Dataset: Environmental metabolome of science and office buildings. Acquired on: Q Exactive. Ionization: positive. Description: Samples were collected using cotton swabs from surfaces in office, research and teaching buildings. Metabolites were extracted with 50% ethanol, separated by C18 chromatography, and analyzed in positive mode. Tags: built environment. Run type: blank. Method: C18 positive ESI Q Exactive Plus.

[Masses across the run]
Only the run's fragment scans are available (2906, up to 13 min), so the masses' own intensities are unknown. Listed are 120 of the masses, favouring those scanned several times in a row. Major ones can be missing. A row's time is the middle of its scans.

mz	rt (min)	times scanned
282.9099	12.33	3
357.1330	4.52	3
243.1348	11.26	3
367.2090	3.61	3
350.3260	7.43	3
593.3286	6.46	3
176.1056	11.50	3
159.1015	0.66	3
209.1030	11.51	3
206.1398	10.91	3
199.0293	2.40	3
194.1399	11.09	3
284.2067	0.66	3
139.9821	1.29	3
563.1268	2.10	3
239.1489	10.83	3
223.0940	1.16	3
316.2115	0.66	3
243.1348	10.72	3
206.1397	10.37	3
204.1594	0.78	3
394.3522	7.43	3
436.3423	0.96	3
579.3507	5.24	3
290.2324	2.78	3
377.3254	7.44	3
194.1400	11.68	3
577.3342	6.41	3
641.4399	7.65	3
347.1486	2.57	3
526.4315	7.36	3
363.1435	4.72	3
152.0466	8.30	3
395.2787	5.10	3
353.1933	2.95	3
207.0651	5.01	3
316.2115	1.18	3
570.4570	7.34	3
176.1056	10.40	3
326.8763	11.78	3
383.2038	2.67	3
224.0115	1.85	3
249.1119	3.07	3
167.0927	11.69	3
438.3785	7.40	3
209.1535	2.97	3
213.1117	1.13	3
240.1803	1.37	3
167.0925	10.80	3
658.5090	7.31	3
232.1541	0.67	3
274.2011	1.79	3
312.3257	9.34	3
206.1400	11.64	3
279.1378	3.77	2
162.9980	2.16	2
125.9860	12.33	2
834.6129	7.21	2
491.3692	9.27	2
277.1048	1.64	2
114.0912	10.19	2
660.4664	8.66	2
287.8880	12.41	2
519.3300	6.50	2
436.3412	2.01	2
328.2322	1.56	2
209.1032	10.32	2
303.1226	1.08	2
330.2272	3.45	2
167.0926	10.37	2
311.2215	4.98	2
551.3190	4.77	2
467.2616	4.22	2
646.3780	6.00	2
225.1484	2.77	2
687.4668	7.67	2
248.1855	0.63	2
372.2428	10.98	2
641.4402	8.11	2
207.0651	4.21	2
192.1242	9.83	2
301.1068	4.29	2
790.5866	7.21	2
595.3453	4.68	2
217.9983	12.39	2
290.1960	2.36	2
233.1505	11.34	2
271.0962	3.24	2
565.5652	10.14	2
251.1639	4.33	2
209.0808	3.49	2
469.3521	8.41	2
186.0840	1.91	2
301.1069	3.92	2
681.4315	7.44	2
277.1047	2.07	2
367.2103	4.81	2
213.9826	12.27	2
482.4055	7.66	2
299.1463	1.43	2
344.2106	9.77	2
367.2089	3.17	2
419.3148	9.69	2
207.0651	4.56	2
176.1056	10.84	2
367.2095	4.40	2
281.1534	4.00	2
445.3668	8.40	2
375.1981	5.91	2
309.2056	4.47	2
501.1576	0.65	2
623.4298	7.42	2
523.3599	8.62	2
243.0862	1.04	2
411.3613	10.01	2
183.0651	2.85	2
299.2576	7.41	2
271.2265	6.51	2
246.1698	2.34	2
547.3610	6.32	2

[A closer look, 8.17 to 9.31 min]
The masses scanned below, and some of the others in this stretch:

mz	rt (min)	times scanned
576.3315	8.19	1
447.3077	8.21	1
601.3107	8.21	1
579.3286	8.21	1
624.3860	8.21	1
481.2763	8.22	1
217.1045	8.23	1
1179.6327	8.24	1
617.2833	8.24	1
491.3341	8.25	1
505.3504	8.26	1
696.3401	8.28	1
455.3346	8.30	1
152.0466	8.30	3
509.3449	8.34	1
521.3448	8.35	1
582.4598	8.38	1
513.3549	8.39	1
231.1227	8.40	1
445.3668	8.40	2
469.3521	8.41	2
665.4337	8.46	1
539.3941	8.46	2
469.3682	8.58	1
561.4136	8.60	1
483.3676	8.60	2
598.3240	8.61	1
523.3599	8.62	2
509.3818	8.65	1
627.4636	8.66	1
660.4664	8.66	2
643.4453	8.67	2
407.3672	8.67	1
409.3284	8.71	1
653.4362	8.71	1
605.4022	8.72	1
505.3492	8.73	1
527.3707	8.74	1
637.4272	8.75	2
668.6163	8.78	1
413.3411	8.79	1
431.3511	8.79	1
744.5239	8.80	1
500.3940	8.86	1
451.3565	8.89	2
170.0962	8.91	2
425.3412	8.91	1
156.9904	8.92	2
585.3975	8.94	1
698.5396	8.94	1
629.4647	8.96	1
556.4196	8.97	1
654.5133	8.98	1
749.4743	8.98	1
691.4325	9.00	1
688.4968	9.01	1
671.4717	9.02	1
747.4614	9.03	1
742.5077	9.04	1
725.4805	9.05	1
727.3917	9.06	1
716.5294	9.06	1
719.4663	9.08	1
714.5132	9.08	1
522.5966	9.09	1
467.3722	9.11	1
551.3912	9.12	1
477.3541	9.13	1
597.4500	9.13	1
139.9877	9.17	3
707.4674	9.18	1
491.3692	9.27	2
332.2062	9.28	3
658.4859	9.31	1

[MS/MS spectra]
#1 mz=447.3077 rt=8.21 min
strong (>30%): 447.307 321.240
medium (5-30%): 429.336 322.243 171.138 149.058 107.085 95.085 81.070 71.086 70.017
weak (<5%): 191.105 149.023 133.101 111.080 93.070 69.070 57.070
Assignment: Likely formula C25H44O5 ([M+Na]+, ion C25H44NaO5+). Estimated probability 0.74.
Peaks: 57.070: C4H9+; 69.070: C5H9+; 71.086: C5H11+; 81.070: C6H9+; 93.070: C7H9+; 95.085: C7H11+; 107.085: C8H11+; 111.080: C7H11O+; 133.101: C10H13+; 149.023: C8H5O3+; 149.058: C7H10NaO2+; 171.138: C10H19O2+; 321.240: C18H34NaO3+ loss of C7H10O2; 447.307: precursor

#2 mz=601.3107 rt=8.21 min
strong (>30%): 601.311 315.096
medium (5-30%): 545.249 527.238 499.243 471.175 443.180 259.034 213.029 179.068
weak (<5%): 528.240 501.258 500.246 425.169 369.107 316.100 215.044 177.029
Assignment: Likely formula C28H51O10P ([M+Na]+, ion C28H51NaO10P+). Estimated probability 0.84.
Peaks: 177.029: C4H11NaO4P+; 179.068: C8H12NaO3+; 213.029: C7H11NaO4P+; 215.044: C7H13NaO4P+; 259.034: C8H13NaO6P+; 315.096: C12H21NaO6P+; 369.107: C15H23NaO7P+; 425.169: C19H31NaO7P+ loss of C9H20O3; 443.180: C19H33NaO8P+ loss of C9H18O2; 471.175: C20H33NaO9P+ loss of C8H18O; 499.243: C23H41NaO8P+ loss of C5H10O2; 501.258: C23H43NaO8P+ loss of C5H8O2; 527.238: C24H41NaO9P+ loss of C4H10O; 545.249: C24H43NaO10P+ loss of C4H8; 601.311: precursor

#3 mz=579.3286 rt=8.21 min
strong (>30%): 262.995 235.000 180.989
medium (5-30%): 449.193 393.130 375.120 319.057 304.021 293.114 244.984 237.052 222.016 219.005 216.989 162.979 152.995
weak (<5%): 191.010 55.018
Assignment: Appears at about the same time as scan 2, and together they fit one molecule, C28H51O10P, as [M+Na]+ there and [M+H]+ here. That would make the ion C28H52O10P+.
Peaks: 55.018: C3H3O+; 152.995: C3H6O5P+; 162.979: C4H4O5P+; 180.989: C4H6O6P+; 191.010: C6H8O5P+; 216.989: C7H6O6P+; 219.005: C7H8O6P+; 235.000: C7H8O7P+; 237.052: C8H14O6P+; 244.984: C8H6O7P+; 262.995: C8H8O8P+; 293.114: C12H22O6P+; 393.130: C16H26O9P+ loss of C12H26O; 449.193: C20H34O9P+ loss of C8H18O

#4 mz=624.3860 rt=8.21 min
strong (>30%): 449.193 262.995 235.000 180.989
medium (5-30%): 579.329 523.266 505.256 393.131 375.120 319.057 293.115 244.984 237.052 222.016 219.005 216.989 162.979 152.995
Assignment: Ion formula probably C30H59NO10P+. Estimated probability 0.67.
Peaks: 152.995: C3H6O5P+; 162.979: C4H4O5P+; 180.989: C4H6O6P+; 216.989: C7H6O6P+; 219.005: C7H8O6P+; 222.016: C6H9NO6P+; 235.000: C7H8O7P+; 237.052: C8H14O6P+; 244.984: C8H6O7P+; 262.995: C8H8O8P+; 293.115: C12H22O6P+; 319.057: C12H16O8P+; 523.266: C24H44O10P+ loss of C6H15N; 579.329: C28H52O10P+ loss of C2H7N

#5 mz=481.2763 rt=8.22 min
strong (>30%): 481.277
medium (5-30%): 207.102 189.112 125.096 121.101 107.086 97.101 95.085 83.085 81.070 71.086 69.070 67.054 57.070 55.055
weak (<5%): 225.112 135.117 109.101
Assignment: Likely formula C24H42O8 ([M+Na]+, ion C24H42NaO8+). Estimated probability 0.86. Likely class: Carboxylic acids and derivatives. This ion alone may not settle the call.
Peaks: 55.055: C4H7+; 57.070: C4H9+; 67.054: C5H7+; 69.070: C5H9+; 71.086: C5H11+; 81.070: C6H9+; 83.085: C6H11+; 95.085: C7H11+; 97.101: C7H13+; 107.086: C8H11+; 109.101: C8H13+; 121.101: C9H13+; 135.117: C10H15+; 189.112: C9H17O4+; 207.102: C12H15O3+; 225.112: C12H17O4+; 481.277: precursor

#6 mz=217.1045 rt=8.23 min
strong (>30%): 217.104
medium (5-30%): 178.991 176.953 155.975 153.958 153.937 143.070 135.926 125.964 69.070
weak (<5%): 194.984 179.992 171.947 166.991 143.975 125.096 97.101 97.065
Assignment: Ion formula probably C8H18NaO5+. A better scan would help confirm this.

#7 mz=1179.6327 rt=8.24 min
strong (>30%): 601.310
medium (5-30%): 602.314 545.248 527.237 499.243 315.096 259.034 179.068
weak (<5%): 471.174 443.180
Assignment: Comes out with scan 2, and the two masses fit one molecule, C28H51O10P, as [M+Na]+ there and [2M+Na]+ here. That would make the ion C56H102NaO20P2+.

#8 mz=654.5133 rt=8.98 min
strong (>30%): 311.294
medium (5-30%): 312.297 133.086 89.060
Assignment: [M+NH4]+ of C34H68O10; probably CCCCCCCCCCCCCCCCCC(=O)OCCOCCOCCOCCOCCOCCOCCOCCO or a near isomer. Estimated probability 0.74. Likely class: Fatty Acyls.
Peaks: 311.294: C20H39O2+

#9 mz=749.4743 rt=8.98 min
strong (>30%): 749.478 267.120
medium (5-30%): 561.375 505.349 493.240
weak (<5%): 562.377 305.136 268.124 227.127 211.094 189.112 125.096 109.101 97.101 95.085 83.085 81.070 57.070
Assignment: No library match. Formula: undetermined. Small ions: 109.101 C8H13+, 97.101 C7H13+, 95.085 C7H11+, 83.085 C6H11+, 81.070 C6H9+, 57.070 C4H9+.

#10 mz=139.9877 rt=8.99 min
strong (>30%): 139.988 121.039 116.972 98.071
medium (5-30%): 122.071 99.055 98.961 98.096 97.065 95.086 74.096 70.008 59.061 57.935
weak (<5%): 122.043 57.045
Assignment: Likely inorganic or metal-containing ion. A better scan would help confirm this. Estimated probability 0.78.

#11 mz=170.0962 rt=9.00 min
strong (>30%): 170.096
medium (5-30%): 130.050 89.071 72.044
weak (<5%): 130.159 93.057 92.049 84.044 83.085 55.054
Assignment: Ion formula C12H12N+; adduct and structure open. Possibly formed in the source.

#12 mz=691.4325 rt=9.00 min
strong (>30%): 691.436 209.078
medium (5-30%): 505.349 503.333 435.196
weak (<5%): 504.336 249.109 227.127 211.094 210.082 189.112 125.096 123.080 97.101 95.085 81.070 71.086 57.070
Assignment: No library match. Formula: undetermined. Small ions: 123.080 C8H11O+, 97.101 C7H13+, 95.085 C7H11+, 81.070 C6H9+.

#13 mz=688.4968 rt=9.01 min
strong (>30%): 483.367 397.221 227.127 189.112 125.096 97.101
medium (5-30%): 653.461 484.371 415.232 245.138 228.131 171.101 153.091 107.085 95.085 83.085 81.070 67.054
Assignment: Ion formula probably C37H70NO10+.
Peaks: 67.054: C5H7+; 81.070: C6H9+; 83.085: C6H11+; 95.085: C7H11+; 97.101: C7H13+; 107.085: C8H11+; 153.091: C9H13O2+; 171.101: C9H15O3+; 189.112: C9H17O4+; 227.127: C12H19O4+; 245.138: C12H21O5+; 415.232: C21H35O8+; 483.367: C28H51O6+; 653.461: C37H65O9+ loss of H2O + NH3

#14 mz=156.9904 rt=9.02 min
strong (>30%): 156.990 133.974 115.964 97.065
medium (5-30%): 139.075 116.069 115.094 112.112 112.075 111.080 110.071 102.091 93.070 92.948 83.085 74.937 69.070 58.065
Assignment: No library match. Formula: undetermined.

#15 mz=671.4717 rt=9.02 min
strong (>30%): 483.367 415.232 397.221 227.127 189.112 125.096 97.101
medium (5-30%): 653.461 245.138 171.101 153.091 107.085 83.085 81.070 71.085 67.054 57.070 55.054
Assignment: Ion formula probably C37H67O10+.
Peaks: 55.054: C4H7+; 57.070: C4H9+; 67.054: C5H7+; 71.085: C5H11+; 81.070: C6H9+; 83.085: C6H11+; 97.101: C7H13+; 107.085: C8H11+; 153.091: C9H13O2+; 171.101: C9H15O3+; 189.112: C9H17O4+; 227.127: C12H19O4+; 245.138: C12H21O5+; 397.221: C21H33O7+; 415.232: C21H35O8+; 483.367: C28H51O6+ loss of C9H16O4; 653.461: C37H65O9+ loss of H2O

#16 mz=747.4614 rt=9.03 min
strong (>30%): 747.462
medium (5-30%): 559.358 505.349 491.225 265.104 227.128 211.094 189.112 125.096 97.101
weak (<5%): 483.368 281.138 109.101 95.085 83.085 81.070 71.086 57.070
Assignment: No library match. Formula: undetermined. Small ions: 109.101 C8H13+, 97.101 C7H13+, 95.085 C7H11+, 83.085 C6H11+, 81.070 C6H9+, 71.086 C5H11+, 57.070 C4H9+.

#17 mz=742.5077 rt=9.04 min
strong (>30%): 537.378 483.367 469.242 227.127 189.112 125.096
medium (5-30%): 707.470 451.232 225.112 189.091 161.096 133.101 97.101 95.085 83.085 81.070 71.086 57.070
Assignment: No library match. Tentative formulas, best first: C40H72NO11+ 0.41. Mass differences fit H2O + NH3 to 707.470. Small ions: 133.101 C10H13+, 97.101 C7H13+, 95.085 C7H11+, 83.085 C6H11+, 81.070 C6H9+, 71.086 C5H11+, 57.070 C4H9+.

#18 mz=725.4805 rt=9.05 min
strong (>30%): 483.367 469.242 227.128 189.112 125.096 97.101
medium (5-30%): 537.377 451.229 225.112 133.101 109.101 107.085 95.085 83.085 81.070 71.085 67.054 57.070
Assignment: Ion formula probably C38H70NaO11+. This ion alone may not settle the call. Estimated probability 0.64.
Peaks: 57.070: C4H9+; 67.054: C5H7+; 71.085: C5H11+; 81.070: C6H9+; 83.085: C6H11+; 95.085: C7H11+; 97.101: C7H13+; 107.085: C8H11+; 109.101: C8H13+; 133.101: C10H13+; 189.112: C9H17O4+; 225.112: C12H17O4+; 227.128: C12H19O4+; 451.229: C22H36NaO8+; 469.242: C22H38NaO9+

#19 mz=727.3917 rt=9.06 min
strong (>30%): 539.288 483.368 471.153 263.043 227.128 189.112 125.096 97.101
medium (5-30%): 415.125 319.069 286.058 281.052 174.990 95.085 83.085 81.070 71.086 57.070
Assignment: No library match. Formula: undetermined. Small ions: 97.101 C7H13+, 95.085 C7H11+, 83.085 C6H11+, 81.070 C6H9+, 71.086 C5H11+, 57.070 C4H9+.

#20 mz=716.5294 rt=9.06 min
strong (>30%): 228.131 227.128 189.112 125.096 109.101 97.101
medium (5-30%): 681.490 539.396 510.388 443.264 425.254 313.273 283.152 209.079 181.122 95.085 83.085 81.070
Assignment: Ion formula probably C39H74NO10+.
Peaks: 81.070: C6H9+; 83.085: C6H11+; 95.085: C7H11+; 97.101: C7H13+; 109.101: C8H13+; 181.122: C11H17O2+; 189.112: C9H17O4+; 227.128: C12H19O4+; 313.273: C19H37O3+; 443.264: C23H39O8+

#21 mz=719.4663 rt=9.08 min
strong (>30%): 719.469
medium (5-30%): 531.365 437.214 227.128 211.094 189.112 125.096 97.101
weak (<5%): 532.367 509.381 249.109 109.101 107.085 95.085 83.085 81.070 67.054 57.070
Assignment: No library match. Formula: undetermined. Small ions: 109.101 C8H13+, 107.085 C8H11+, 97.101 C7H13+, 95.085 C7H11+, 83.085 C6H11+, 81.070 C6H9+, 67.054 C5H7+, 57.070 C4H9+.

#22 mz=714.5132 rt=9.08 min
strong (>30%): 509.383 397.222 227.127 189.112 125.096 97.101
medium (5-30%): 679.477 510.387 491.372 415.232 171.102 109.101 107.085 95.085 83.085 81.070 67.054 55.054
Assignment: Ion formula probably C39H72NO10+.
Peaks: 55.054: C4H7+; 67.054: C5H7+; 81.070: C6H9+; 83.085: C6H11+; 95.085: C7H11+; 97.101: C7H13+; 107.085: C8H11+; 109.101: C8H13+; 171.102: C9H15O3+; 189.112: C9H17O4+; 227.127: C12H19O4+; 397.222: C21H33O7+; 415.232: C21H35O8+; 491.372: C30H51O5+; 509.383: C30H53O6+; 679.477: C39H67O9+ loss of H2O + NH3

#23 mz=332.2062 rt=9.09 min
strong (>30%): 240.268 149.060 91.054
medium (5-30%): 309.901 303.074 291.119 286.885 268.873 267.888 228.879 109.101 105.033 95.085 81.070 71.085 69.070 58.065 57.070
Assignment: Ion formula probably C16H30NO6+. The call may need more than this one scan. Estimated probability 0.68.
Peaks: 57.070: C4H9+; 58.065: C3H8N+; 69.070: C5H9+; 71.085: C5H11+; 81.070: C6H9+; 91.054: C7H7+; 95.085: C7H11+; 105.033: C7H5O+; 109.101: C8H13+; 149.060: C9H9O2+

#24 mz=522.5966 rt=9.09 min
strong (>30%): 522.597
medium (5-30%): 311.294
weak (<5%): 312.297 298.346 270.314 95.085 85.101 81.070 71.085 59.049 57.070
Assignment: Ion formula probably C36H76N+.

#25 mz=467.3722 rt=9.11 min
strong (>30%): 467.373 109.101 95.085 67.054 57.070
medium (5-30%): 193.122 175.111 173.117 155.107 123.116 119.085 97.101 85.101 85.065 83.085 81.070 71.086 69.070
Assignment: Ion formula probably C28H51O5+. Estimated probability 0.81.
Peaks: 57.070: C4H9+; 67.054: C5H7+; 69.070: C5H9+; 71.086: C5H11+; 81.070: C6H9+; 83.085: C6H11+; 85.065: C5H9O+; 85.101: C6H13+; 95.085: C7H11+; 97.101: C7H13+; 109.101: C8H13+; 119.085: C9H11+; 123.116: C9H15+; 155.107: C9H15O2+; 173.117: C9H17O3+; 175.111: C12H15O+; 193.122: C12H17O2+; 467.373: precursor

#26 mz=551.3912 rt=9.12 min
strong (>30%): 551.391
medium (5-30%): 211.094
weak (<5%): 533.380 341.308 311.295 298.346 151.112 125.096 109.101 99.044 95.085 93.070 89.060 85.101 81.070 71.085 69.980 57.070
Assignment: Ion formula probably C30H56NaO7+.
Peaks: 57.070: C4H9+; 71.085: C5H11+; 81.070: C6H9+; 85.101: C6H13+; 93.070: C7H9+; 95.085: C7H11+; 99.044: C5H7O2+; 109.101: C8H13+; 151.112: C10H15O+; 211.094: C9H16NaO4+; 311.295: C20H39O2+; 533.380: C30H54NaO6+ loss of H2O; 551.391: precursor

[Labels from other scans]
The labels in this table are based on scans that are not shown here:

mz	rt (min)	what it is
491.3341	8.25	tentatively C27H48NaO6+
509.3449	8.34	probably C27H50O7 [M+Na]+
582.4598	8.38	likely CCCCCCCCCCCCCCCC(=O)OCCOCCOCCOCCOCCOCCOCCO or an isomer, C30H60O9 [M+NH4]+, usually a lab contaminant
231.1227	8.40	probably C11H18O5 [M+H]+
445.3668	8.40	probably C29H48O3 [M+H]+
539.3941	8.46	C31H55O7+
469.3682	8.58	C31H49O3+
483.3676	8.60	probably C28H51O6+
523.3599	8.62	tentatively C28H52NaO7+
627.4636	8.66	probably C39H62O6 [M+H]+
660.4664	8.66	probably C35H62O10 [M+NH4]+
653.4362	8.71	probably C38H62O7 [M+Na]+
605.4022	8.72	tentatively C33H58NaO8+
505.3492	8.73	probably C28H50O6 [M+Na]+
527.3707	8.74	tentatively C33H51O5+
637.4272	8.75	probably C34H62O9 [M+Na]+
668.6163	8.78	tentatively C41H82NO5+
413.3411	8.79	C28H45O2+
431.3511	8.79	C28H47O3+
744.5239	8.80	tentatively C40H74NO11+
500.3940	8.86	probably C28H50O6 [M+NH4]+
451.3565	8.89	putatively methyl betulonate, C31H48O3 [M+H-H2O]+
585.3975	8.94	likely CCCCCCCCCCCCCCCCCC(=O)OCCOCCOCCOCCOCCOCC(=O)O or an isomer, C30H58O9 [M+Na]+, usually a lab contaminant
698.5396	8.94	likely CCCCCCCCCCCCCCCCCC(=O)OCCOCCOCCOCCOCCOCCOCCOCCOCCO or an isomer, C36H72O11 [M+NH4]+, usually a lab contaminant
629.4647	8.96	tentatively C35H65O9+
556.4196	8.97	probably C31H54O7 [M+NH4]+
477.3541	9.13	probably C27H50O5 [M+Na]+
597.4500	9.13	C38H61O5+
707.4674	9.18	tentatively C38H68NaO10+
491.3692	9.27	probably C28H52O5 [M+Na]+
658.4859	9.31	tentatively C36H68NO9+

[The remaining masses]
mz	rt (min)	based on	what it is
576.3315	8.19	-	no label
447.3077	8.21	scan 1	probably C25H44O5 [M+Na]+
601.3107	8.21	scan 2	probably C28H51O10P [M+Na]+
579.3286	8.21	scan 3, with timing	probably [M+H]+ of the molecule that gives 601.3107 (C28H51O10P)
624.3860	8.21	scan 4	tentatively C30H59NO10P+
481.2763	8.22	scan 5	probably C24H42O8 [M+Na]+
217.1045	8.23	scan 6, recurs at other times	tentatively C8H18NaO5+ (perhaps background, or a peak's tail)
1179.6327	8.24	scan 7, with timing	probably [2M+Na]+ of the molecule that gives 601.3107 (C28H51O10P)
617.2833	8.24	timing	probably [M+K]+ of the molecule that gives 601.3107 (C28H51O10P)
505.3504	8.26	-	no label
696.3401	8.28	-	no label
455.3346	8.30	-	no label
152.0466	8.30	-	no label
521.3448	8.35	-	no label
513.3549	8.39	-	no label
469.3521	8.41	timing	probably [M+H-H2O]+ of the molecule that gives 509.3449 (C27H50O7)
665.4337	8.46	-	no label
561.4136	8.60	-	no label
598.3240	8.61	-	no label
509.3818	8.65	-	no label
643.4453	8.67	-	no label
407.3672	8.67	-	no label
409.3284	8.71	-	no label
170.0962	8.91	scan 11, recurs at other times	probably C12H12N+ (perhaps background, or a peak's tail)
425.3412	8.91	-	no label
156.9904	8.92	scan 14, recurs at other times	no label (perhaps background, or a peak's tail)
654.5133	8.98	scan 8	likely CCCCCCCCCCCCCCCCCC(=O)OCCOCCOCCOCCOCCOCCOCCOCCO or an isomer, C34H68O10 [M+NH4]+, usually a lab contaminant
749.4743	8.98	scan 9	no label
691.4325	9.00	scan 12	no label
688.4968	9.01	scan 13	tentatively C37H70NO10+
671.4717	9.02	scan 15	tentatively C37H67O10+
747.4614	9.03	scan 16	no label
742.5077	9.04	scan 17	no label
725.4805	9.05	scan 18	tentatively C38H70NaO11+
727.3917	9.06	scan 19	no label
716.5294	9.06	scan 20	tentatively C39H74NO10+
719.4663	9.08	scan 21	no label
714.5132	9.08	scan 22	tentatively C39H72NO10+
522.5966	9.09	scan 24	tentatively C36H76N+
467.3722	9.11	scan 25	tentatively C28H51O5+
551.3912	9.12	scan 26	tentatively C30H56NaO7+
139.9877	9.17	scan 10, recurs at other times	probably an inorganic or metal-containing ion (perhaps background, or a peak's tail)
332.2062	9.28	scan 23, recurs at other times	tentatively C16H30NO6+ (perhaps background, or a peak's tail)

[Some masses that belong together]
- At 8.21 min, 4 masses probably come from one molecule, C28H51O10P: 601.3107 [M+Na]+, 579.3286 [M+H]+, 617.2833 [M+K]+ and 1179.6327 [2M+Na]+.
- At 8.34 min, 2 masses probably come from one molecule, C27H50O7: 509.3449 [M+Na]+ and 469.3521 [M+H-H2O]+.